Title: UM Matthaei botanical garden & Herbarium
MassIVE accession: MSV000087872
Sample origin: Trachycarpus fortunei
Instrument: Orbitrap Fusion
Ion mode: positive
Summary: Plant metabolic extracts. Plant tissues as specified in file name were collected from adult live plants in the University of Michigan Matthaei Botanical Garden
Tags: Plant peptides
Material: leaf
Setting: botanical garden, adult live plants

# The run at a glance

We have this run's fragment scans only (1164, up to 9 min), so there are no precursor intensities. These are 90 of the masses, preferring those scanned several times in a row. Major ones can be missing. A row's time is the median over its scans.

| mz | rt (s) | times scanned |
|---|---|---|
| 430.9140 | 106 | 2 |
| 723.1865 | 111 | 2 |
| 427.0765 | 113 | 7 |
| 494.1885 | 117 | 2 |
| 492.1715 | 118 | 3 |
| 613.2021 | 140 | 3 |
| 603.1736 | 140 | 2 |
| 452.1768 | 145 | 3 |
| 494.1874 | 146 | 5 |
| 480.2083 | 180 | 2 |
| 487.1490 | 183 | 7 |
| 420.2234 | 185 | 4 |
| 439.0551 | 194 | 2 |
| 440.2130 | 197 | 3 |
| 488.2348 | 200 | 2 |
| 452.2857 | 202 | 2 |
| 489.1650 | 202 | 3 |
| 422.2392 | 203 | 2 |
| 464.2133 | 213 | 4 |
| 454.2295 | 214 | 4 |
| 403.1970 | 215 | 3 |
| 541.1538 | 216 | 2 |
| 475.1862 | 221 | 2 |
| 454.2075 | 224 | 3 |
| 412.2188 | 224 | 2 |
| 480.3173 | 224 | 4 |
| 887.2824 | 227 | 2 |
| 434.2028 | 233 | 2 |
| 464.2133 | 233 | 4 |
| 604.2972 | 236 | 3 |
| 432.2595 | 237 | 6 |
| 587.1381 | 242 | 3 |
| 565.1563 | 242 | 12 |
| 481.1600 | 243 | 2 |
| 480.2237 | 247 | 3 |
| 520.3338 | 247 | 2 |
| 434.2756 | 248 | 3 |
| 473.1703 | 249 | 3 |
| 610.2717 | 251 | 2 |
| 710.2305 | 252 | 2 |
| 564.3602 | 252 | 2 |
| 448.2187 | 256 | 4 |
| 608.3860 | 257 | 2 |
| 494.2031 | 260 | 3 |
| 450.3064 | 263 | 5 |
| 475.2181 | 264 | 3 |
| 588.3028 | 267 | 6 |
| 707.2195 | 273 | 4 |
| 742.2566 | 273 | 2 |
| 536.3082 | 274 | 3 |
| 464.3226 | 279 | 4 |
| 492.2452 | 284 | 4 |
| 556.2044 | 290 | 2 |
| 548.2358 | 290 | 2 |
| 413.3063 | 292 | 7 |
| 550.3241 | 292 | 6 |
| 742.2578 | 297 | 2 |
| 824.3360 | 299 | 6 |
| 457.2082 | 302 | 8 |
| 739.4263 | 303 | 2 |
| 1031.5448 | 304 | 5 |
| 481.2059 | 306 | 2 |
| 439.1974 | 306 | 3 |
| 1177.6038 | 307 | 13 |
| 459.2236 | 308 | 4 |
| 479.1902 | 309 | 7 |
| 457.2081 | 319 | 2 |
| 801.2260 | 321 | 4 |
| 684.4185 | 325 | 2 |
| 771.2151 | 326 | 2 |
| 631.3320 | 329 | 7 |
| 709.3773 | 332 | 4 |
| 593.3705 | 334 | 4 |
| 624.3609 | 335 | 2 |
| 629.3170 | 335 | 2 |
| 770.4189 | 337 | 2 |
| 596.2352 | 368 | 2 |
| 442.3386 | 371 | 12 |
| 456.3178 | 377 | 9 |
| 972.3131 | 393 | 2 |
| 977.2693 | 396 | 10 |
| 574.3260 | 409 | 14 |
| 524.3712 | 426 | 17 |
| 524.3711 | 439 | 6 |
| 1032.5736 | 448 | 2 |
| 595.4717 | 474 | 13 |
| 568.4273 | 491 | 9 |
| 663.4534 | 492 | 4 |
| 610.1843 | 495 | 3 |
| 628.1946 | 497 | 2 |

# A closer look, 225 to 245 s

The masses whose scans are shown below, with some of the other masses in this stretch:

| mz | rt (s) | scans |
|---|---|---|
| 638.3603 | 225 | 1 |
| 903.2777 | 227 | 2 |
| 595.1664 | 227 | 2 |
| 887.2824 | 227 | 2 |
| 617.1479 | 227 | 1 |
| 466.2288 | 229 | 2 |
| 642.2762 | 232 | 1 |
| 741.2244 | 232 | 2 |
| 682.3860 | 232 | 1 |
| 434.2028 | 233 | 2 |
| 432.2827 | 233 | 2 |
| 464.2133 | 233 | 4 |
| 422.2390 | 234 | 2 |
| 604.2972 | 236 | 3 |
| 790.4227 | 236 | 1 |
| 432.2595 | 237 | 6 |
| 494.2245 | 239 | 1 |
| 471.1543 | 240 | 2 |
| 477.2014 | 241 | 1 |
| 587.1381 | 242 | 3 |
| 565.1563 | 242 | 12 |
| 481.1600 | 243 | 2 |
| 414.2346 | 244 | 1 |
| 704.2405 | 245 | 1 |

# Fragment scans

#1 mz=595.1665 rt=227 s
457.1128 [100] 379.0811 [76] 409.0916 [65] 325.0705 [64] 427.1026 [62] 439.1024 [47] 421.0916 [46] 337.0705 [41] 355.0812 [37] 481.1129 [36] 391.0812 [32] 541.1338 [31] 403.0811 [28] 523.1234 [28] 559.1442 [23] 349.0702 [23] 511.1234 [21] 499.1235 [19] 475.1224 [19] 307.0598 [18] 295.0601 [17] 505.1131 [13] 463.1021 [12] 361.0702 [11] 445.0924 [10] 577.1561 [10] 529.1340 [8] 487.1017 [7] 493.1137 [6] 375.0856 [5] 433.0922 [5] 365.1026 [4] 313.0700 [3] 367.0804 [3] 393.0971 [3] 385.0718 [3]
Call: Putatively Vicenin 2 (C27H30O15, [M+H]+): O=c1cc(-c2ccc(O)cc2)oc2c(C3OC(CO)C(O)C(O)C3O)c(O)c(C3OC(CO)C(O)C(O)C3O)c(O)c12. Class: Flavonoids.
Annotated peaks: 295.0601: C17H11O5+; 307.0598: C18H11O5+; 313.0700: C17H13O6+; 325.0705: C18H13O6+; 337.0705: C19H13O6+; 355.0812: C19H15O7+; 365.1026: C21H17O6+; 367.0804: C20H15O7+; 427.1026: C22H19O9+ (loss of C5H12O6); 433.0922: C24H17O8+; 445.0924: C25H17O8+; 457.1128: C23H21O10+ (loss of C4H10O5); 463.1021: C25H19O9+; 481.1129: C25H21O10+; 493.1137: C26H21O10+; 499.1235: C25H23O11+; 505.1131: C27H21O10+; 511.1234: C26H23O11+; 523.1234: C27H23O11+; 541.1338: C27H25O12+ (loss of 3 H2O); 559.1442: C27H27O13+ (loss of 2 H2O)

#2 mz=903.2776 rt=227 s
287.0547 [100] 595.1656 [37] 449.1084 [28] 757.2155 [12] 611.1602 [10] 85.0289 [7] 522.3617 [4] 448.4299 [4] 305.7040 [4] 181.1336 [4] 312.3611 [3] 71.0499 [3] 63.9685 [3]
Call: Likely formula C39H50O24 ([M+H]+, ion C39H51O24+). Estimated probability 1.00. Class: Flavonoids.
Annotated peaks: 85.0289: C4H5O2+; 287.0547: C15H11O6+; 449.1084: C21H21O11+; 595.1656: C27H31O15+; 611.1602: C27H31O16+

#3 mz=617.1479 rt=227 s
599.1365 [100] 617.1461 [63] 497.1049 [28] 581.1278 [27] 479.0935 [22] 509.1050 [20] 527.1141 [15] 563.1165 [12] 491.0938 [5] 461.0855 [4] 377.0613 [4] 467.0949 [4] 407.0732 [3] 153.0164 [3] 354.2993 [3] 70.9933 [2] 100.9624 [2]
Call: Appears at about the same time as scan 1, and the two masses fit one molecule, C27H30O15, as [M+H]+ there and [M+Na]+ here. [M+Na]+ of C27H30O15, probably Vicenin 2, O=c1cc(-c2ccc(O)cc2)oc2c(C3OC(CO)C(O)C(O)C3O)c(O)c(C3OC(CO)C(O)C(O)C3O)c(O)c12. Estimated probability 0.83. Class: Flavonoids.
Chance of each structure for C27H30O15 [M+Na]+: Vicenin 2, O=c1cc(-c2ccc(O)cc2)oc2c(C3OC(CO)C(O)C(O)C3O)c(O)c(C3OC(CO)C(O)C(O)C3O)c(O)c12, p=0.83; O=c1c(-c2ccc(O)cc2)coc2c(C3OC(CO)C(O)C(O)C3O)c(O)c(C3OC(CO)C(O)C(O)C3O)c(O)c12, p=0.04; none of these, p=0.13
Annotated peaks: 461.0855: C25H17O9+; 479.0935: C23H20NaO10+ (loss of C4H10O5); 497.1049: C23H22NaO11+ (loss of C4H8O4); 509.1050: C24H22NaO11+ (loss of C3H8O4); 527.1141: C24H24NaO12+ (loss of C3H6O3); 599.1365: C27H28NaO14+ (loss of H2O); 617.1461: C27H30NaO15+ (precursor)

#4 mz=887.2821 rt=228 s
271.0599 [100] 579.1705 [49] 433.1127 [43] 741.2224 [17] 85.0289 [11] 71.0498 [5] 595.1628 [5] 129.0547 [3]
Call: Likely formula C39H50O23 ([M+H]+, ion C39H51O23+). Estimated probability 0.99. Class: Flavonoids.
Chance of each structure for C39H50O23 [M+H]+: CC1OC(OCC2OC(Oc3cc(O)c4c(=O)cc(-c5ccc(OC6OC(CO)C(O)C(O)C6O)cc5)oc4c3)C(OC3OC(C)C(O)C(O)C3O)C(O)C2O)C(O)C(O)C1O (in silico), p=0.06; CC1OC(OCC2OC(Oc3ccc(-c4cc(=O)c5c(O)cc(OC6OC(CO)C(O)C(O)C6OC6OC(C)C(O)C(O)C6O)cc5o4)cc3)C(O)C(O)C2O)C(O)C(O)C1O (in silico), p=0.05; CC1OC(OCC2OC(Oc3ccc(-c4cc(=O)c5c(O)cc(OC6OC(COC7OC(C)C(O)C(O)C7O)C(O)C(O)C6O)cc5o4)cc3)C(O)C(O)C2O)C(O)C(O)C1O (in silico), p=0.04; none of these, p=0.85
Annotated peaks: 71.0498: C4H7O+; 85.0289: C4H5O2+; 271.0599: C15H11O5+; 433.1127: C21H21O10+; 579.1705: C27H31O14+; 741.2224: C33H41O19+ (loss of C6H10O4)

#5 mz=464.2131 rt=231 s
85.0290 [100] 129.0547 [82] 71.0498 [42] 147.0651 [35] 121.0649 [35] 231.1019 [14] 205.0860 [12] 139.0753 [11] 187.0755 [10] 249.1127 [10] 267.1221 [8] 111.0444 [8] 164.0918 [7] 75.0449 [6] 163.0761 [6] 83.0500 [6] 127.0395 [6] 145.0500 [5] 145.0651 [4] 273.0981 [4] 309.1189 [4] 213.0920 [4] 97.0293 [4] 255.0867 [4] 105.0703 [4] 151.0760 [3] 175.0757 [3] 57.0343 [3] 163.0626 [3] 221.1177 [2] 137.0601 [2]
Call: Likely formula C20H30O11 ([M+NH4]+, ion C20H34NO11+). Estimated probability 0.98. Class: Organooxygen compounds.
Chance of each structure for C20H30O11 [M+NH4]+: crosatoside B, CC1OC(OC2C(OCCc3ccc(O)cc3)OC(CO)C(O)C2O)C(O)C(O)C1O, p=0.08; CC1OC(OCC2OC(Oc3ccc(CCO)cc3)C(O)C(O)C2O)C(O)C(O)C1O, p=0.07; CC1OC(OCC2OC(OCCc3ccc(O)cc3)C(O)C(O)C2O)C(O)C(O)C1O, p=0.05; none of these, p=0.80
Annotated peaks: 71.0498: C4H7O+; 75.0449: C3H7O2+; 83.0500: C5H7O+; 85.0290: C4H5O2+; 111.0444: C6H7O2+; 121.0649: C8H9O+; 127.0395: C6H7O3+; 129.0547: C6H9O3+; 139.0753: C8H11O2+; 145.0500: C6H9O4+; 145.0651: C10H9O+; 147.0651: C6H11O4+; 163.0761: C10H11O2+; 164.0918: C6H14NO4+; 187.0755: C12H11O2+; 205.0860: C12H13O3+; 231.1019: C14H15O3+; 249.1127: C14H17O4+; 267.1221: C14H19O5+ (loss of C6H15NO6)

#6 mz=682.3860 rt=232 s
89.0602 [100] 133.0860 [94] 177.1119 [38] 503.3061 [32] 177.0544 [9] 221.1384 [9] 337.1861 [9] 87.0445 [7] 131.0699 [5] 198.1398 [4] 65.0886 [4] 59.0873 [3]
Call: Likely formula C28H56O17 ([M+NH4]+, ion C28H60NO17+). Estimated probability 0.93. Class: Organooxygen compounds.
Chance of each structure for C28H56O17 [M+NH4]+: OCCOCCOCCOCCOCCOCCOCCOCCOCCOCCOCCOC1OC(CO)C(O)C(O)C1O (in silico), p=0.16; none of these, p=0.84
Annotated peaks: 87.0445: C4H7O2+; 89.0602: C4H9O2+; 131.0699: C6H11O3+; 133.0860: C6H13O3+; 177.0544: C10H9O3+; 177.1119: C8H17O4+; 221.1384: C10H21O5+; 337.1861: C15H29O8+; 503.3061: C22H47O12+ (loss of C6H13NO5)

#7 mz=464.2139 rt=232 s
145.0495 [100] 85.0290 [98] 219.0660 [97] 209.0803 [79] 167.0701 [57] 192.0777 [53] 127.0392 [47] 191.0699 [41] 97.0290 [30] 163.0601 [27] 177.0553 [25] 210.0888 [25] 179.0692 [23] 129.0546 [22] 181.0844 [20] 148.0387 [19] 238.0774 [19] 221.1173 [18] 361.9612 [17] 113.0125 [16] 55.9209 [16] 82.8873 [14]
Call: Likely formula C20H30O11 ([M+NH4]+, ion C20H34NO11+). Estimated probability 0.82.
Chance of each structure for C20H30O11 [M+NH4]+: CCc1ccc(OC2OC(CO)C(OC3OC(CO)C(O)C(O)C3O)C(O)C2O)cc1, p=0.21; OCC1OC(OCC2OC(OCCc3ccccc3)C(O)C(O)C2O)C(O)C(O)C1O, p=0.08; Phenethyl sophoroside, OCC1OC(OC2C(OCCc3ccccc3)OC(CO)C(O)C2O)C(O)C(O)C1O, p=0.07; OCC1OC(OC2C(CO)OC(CC(O)c3ccccc3)C(O)C2O)C(O)C(O)C1O, p=0.04; CC(OC1OC(COC2OC(CO)C(O)C(O)C2O)C(O)C(O)C1O)c1ccccc1, p=0.03; none of these, p=0.57
Annotated peaks: 85.0290: C4H5O2+; 97.0290: C5H5O2+; 127.0392: C6H7O3+; 129.0546: C6H9O3+; 145.0495: C6H9O4+; 163.0601: C6H11O5+; 167.0701: C9H11O3+; 177.0553: C10H9O3+; 191.0699: C11H11O3+; 192.0777: C11H12O3+•; 209.0803: C11H13O4+; 210.0888: C11H14O4+•; 219.0660: C12H11O4+; 221.1173: C13H17O3+; 238.0774: C19H10+•

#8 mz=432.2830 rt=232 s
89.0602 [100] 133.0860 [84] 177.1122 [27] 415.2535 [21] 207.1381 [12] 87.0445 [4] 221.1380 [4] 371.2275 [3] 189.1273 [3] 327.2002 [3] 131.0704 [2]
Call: [M+NH4]+ of C18H38O10, probably Nonaethylene glycol, OCCOCCOCCOCCOCCOCCOCCOCCOCCO. Estimated probability 0.88. Class: Organooxygen compounds.
Chance of each structure for C18H38O10 [M+NH4]+: Nonaethylene glycol, OCCOCCOCCOCCOCCOCCOCCOCCOCCO, p=0.88; none of these, p=0.12
Annotated peaks: 87.0445: C4H7O2+; 89.0602: C4H9O2+ (*CCOCCO); 133.0860: C6H13O3+ (*CCOCCOCCO); 177.1122: C8H17O4+ (*CCOCCOCCOCCO); 207.1381: C13H19O2+; 221.1380: C10H21O5+ (*CCOCCOCCOCCOCCO); 415.2535: C18H39O10+ (loss of NH3)

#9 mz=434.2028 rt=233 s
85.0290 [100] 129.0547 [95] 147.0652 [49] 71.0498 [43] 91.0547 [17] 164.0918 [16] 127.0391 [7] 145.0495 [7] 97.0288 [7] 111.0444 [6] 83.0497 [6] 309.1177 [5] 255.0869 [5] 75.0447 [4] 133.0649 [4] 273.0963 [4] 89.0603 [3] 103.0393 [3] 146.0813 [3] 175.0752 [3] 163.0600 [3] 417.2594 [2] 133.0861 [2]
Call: Likely formula C19H28O10 ([M+NH4]+, ion C19H32NO10+). Estimated probability 1.00. Class: Organooxygen compounds.
Chance of each structure for C19H28O10 [M+NH4]+: hydrangeifolin I, CC1OC(OCC2OC(OCc3ccccc3)C(O)C(O)C2O)C(O)C(O)C1O, p=0.15; CC1OC(OC2C(OCc3ccccc3)OC(CO)C(O)C2O)C(O)C(O)C1O, p=0.12; none of these, p=0.73
Annotated peaks: 71.0498: C4H7O+; 75.0447: C3H7O2+; 83.0497: C5H7O+; 85.0290: C4H5O2+; 91.0547: C7H7+; 97.0288: C5H5O2+; 111.0444: C6H7O2+; 127.0391: C6H7O3+; 129.0547: C6H9O3+; 133.0649: C9H9O+; 145.0495: C6H9O4+; 147.0652: C6H11O4+; 164.0918: C6H14NO4+; 255.0869: C12H15O6+ (loss of C7H17NO4); 309.1177: C12H21O9+ (loss of C7H11NO)

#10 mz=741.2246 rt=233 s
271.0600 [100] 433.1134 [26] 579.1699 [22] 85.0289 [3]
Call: Likely formula C33H40O19 ([M+H]+, ion C33H41O19+). Estimated probability 0.95.
Annotated peaks: 271.0600: C15H11O5+; 433.1134: C21H21O10+; 579.1699: C27H31O14+ (loss of C6H10O5)

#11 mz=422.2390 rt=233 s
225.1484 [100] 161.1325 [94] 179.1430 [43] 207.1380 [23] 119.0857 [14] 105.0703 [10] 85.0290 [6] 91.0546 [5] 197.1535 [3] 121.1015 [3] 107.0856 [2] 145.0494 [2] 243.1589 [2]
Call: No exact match. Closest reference: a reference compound, CC1=C(COC2OC(CO)C(O)C(O)C2O)C(C(CO)C(=O)O)CC1 ([M+NH4]+ 380.1915), shifted by +42.0470 (+C3H6). Formula C19H32O9, [M+NH4]+. The formula is firmer than the structure.
Annotated peaks: 91.0546: C7H7+; 105.0703: C8H9+; 107.0856: C8H11+; 119.0857: C9H11+; 121.1015: C9H13+; 161.1325: C12H17+; 179.1430: C12H19O+; 207.1380: C13H19O2+; 225.1484: C13H21O3+ (loss of C6H15NO6)

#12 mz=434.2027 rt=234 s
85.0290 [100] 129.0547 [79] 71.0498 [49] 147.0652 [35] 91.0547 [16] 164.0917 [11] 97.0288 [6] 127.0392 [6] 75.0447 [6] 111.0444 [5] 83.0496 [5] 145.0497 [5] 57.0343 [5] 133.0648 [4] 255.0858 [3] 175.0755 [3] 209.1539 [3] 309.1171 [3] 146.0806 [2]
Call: Likely formula C19H28O10 ([M+NH4]+, ion C19H32NO10+). Estimated probability 1.00. Class: Organooxygen compounds.
Chance of each structure for C19H28O10 [M+NH4]+: hydrangeifolin I, CC1OC(OCC2OC(OCc3ccccc3)C(O)C(O)C2O)C(O)C(O)C1O, p=0.15; CC1OC(OC2C(OCc3ccccc3)OC(CO)C(O)C2O)C(O)C(O)C1O, p=0.12; none of these, p=0.73
Annotated peaks: 57.0343: C3H5O+; 71.0498: C4H7O+; 75.0447: C3H7O2+; 83.0496: C5H7O+; 85.0290: C4H5O2+; 91.0547: C7H7+; 97.0288: C5H5O2+; 111.0444: C6H7O2+; 127.0392: C6H7O3+; 129.0547: C6H9O3+; 133.0648: C9H9O+; 145.0497: C6H9O4+; 147.0652: C6H11O4+; 164.0917: C6H14NO4+

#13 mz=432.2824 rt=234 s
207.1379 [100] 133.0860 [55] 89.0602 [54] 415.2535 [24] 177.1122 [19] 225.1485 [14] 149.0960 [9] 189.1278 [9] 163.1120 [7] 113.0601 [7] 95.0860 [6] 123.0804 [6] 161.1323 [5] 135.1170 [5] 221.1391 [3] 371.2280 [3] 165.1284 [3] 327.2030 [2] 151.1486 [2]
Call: [M+NH4]+ of C18H38O10, probably Nonaethylene glycol, OCCOCCOCCOCCOCCOCCOCCOCCOCCO. Estimated probability 0.81. Class: Organooxygen compounds. This scan alone may not settle the call.
Chance of each structure for C18H38O10 [M+NH4]+: Nonaethylene glycol, OCCOCCOCCOCCOCCOCCOCCOCCOCCO, p=0.81; none of these, p=0.19
Annotated peaks: 89.0602: C4H9O2+ (*CCOCCO); 95.0860: C7H11+; 113.0601: C6H9O2+; 123.0804: C8H11O+; 133.0860: C6H13O3+ (*CCOCCOCCO); 135.1170: C10H15+; 149.0960: C10H13O+; 161.1323: C12H17+; 163.1120: C11H15O+; 177.1122: C8H17O4+ (*CCOCCOCCOCCO); 189.1278: C13H17O+; 207.1379: C13H19O2+; 225.1485: C13H21O3+; 415.2535: C18H39O10+ (loss of NH3)

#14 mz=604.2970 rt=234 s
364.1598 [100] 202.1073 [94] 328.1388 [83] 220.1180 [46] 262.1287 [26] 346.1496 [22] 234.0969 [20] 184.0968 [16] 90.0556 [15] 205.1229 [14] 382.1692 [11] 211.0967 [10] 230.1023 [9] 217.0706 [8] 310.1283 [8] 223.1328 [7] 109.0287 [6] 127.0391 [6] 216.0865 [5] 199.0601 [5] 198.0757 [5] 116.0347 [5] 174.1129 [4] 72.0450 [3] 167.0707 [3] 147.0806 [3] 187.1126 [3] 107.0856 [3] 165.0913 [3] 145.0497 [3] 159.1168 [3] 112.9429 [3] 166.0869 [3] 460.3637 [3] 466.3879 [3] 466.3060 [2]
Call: Tentative composition C28H46NO13+. Estimated probability 0.88.
Annotated peaks: 90.0556: C3H8NO2+; 109.0287: C6H5O2+; 116.0347: C4H6NO3+; 127.0391: C6H7O3+; 184.0968: C9H14NO3+; 198.0757: C9H12NO4+; 199.0601: C9H11O5+; 202.1073: C9H16NO4+; 205.1229: C13H17O2+; 211.0967: C11H15O4+; 216.0865: C9H14NO5+; 217.0706: C9H13O6+; 220.1180: C9H18NO5+; 223.1328: C13H19O3+; 230.1023: C10H16NO5+; 234.0969: C9H16NO6+; 262.1287: C11H20NO6+; 310.1283: C15H20NO6+; 328.1388: C15H22NO7+; 346.1496: C15H24NO8+; 364.1598: C15H26NO9+

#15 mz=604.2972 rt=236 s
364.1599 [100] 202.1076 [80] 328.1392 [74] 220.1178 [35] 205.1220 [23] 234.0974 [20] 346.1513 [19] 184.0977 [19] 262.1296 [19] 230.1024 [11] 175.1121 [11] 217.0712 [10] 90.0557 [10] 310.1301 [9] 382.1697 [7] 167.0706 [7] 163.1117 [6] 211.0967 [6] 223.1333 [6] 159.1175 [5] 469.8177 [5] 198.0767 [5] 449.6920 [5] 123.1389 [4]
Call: Tentative composition C28H46NO13+. Estimated probability 0.88.
Annotated peaks: 90.0557: C3H8NO2+; 159.1175: C12H15+; 163.1117: C11H15O+; 167.0706: C9H11O3+; 175.1121: C12H15O+; 184.0977: C9H14NO3+; 198.0767: C9H12NO4+; 202.1076: C9H16NO4+; 205.1220: C13H17O2+; 211.0967: C11H15O4+; 217.0712: C9H13O6+; 220.1178: C9H18NO5+; 223.1333: C13H19O3+; 230.1024: C10H16NO5+; 234.0974: C9H16NO6+; 262.1296: C11H20NO6+; 310.1301: C15H20NO6+; 328.1392: C15H22NO7+; 346.1513: C15H24NO8+; 364.1599: C15H26NO9+; 382.1697: C15H28NO10+

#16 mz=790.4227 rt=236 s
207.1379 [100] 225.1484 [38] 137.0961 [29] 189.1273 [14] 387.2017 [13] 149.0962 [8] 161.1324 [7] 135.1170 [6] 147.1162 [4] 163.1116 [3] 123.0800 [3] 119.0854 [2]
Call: Tentative composition C38H64NO16+. Estimated probability 0.60.
Annotated peaks: 135.1170: C10H15+; 137.0961: C9H13O+; 149.0962: C10H13O+; 161.1324: C12H17+; 189.1273: C13H17O+; 207.1379: C13H19O2+; 225.1484: C13H21O3+; 387.2017: C19H31O8+

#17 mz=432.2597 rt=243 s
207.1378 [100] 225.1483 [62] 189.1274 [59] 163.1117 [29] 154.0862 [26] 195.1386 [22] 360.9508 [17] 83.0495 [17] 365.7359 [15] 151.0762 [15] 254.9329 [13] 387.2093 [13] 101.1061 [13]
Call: Tentative composition C21H38NO8+. This scan alone may not settle the call. Estimated probability 0.80.
Annotated peaks: 83.0495: C5H7O+; 151.0762: C9H11O2+; 154.0862: C8H12NO2+; 163.1117: C11H15O+; 189.1274: C13H17O+; 195.1386: C12H19O2+; 207.1378: C13H19O2+; 225.1483: C13H21O3+

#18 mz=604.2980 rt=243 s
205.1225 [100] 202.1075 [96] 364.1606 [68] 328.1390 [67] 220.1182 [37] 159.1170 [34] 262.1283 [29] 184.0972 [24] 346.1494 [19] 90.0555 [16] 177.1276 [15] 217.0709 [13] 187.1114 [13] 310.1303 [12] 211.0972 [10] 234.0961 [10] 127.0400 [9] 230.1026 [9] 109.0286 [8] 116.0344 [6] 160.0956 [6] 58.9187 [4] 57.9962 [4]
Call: Tentative composition C28H46NO13+. Estimated probability 0.88.
Annotated peaks: 90.0555: C3H8NO2+; 109.0286: C6H5O2+; 116.0344: C4H6NO3+; 127.0400: C6H7O3+; 159.1170: C12H15+; 177.1276: C12H17O+; 184.0972: C9H14NO3+; 187.1114: C13H15O+; 202.1075: C9H16NO4+; 205.1225: C13H17O2+; 211.0972: C11H15O4+; 217.0709: C9H13O6+; 220.1182: C9H18NO5+; 230.1026: C10H16NO5+; 262.1283: C11H20NO6+; 310.1303: C15H20NO6+; 328.1390: C15H22NO7+; 346.1494: C15H24NO8+; 364.1606: C15H26NO9+

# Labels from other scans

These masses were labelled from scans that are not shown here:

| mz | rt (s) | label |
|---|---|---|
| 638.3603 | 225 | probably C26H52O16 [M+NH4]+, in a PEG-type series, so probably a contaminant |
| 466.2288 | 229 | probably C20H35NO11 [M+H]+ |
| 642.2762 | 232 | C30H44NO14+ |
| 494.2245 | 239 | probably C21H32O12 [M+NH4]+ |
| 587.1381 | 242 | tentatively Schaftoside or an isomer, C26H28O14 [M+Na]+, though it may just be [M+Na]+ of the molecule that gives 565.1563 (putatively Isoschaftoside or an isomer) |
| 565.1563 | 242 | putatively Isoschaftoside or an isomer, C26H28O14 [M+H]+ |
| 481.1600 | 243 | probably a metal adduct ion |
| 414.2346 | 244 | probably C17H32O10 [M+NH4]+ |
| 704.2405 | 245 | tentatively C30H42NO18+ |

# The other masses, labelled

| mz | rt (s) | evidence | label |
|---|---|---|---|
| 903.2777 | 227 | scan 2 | probably C39H50O24 [M+H]+ |
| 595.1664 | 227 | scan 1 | putatively Vicenin 2, C27H30O15 [M+H]+ |
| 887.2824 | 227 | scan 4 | probably C39H50O23 [M+H]+ |
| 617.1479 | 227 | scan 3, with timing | probably [M+Na]+ of the molecule that gives 595.1664 (putatively Vicenin 2) |
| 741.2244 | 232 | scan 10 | probably C33H40O19 [M+H]+ |
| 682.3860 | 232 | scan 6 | probably C28H56O17 [M+NH4]+, in a PEG-type series, so probably a contaminant |
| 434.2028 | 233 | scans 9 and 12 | probably C19H28O10 [M+NH4]+ |
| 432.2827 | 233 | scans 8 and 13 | likely Nonaethylene glycol, C18H38O10 [M+NH4]+, usually a lab contaminant |
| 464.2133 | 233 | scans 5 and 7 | probably C20H30O11 [M+NH4]+ |
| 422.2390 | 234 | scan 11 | probably C19H32O9 [M+NH4]+ |
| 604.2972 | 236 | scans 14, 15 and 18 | tentatively C28H46NO13+ |
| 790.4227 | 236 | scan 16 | tentatively C38H64NO16+ |
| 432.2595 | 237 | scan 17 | tentatively C21H38NO8+ |
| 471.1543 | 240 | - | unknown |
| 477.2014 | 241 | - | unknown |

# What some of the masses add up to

- At 227 s, 2 masses probably come from one molecule, putatively Vicenin 2 (C27H30O15): 595.1664 [M+H]+ and 617.1479 [M+Na]+.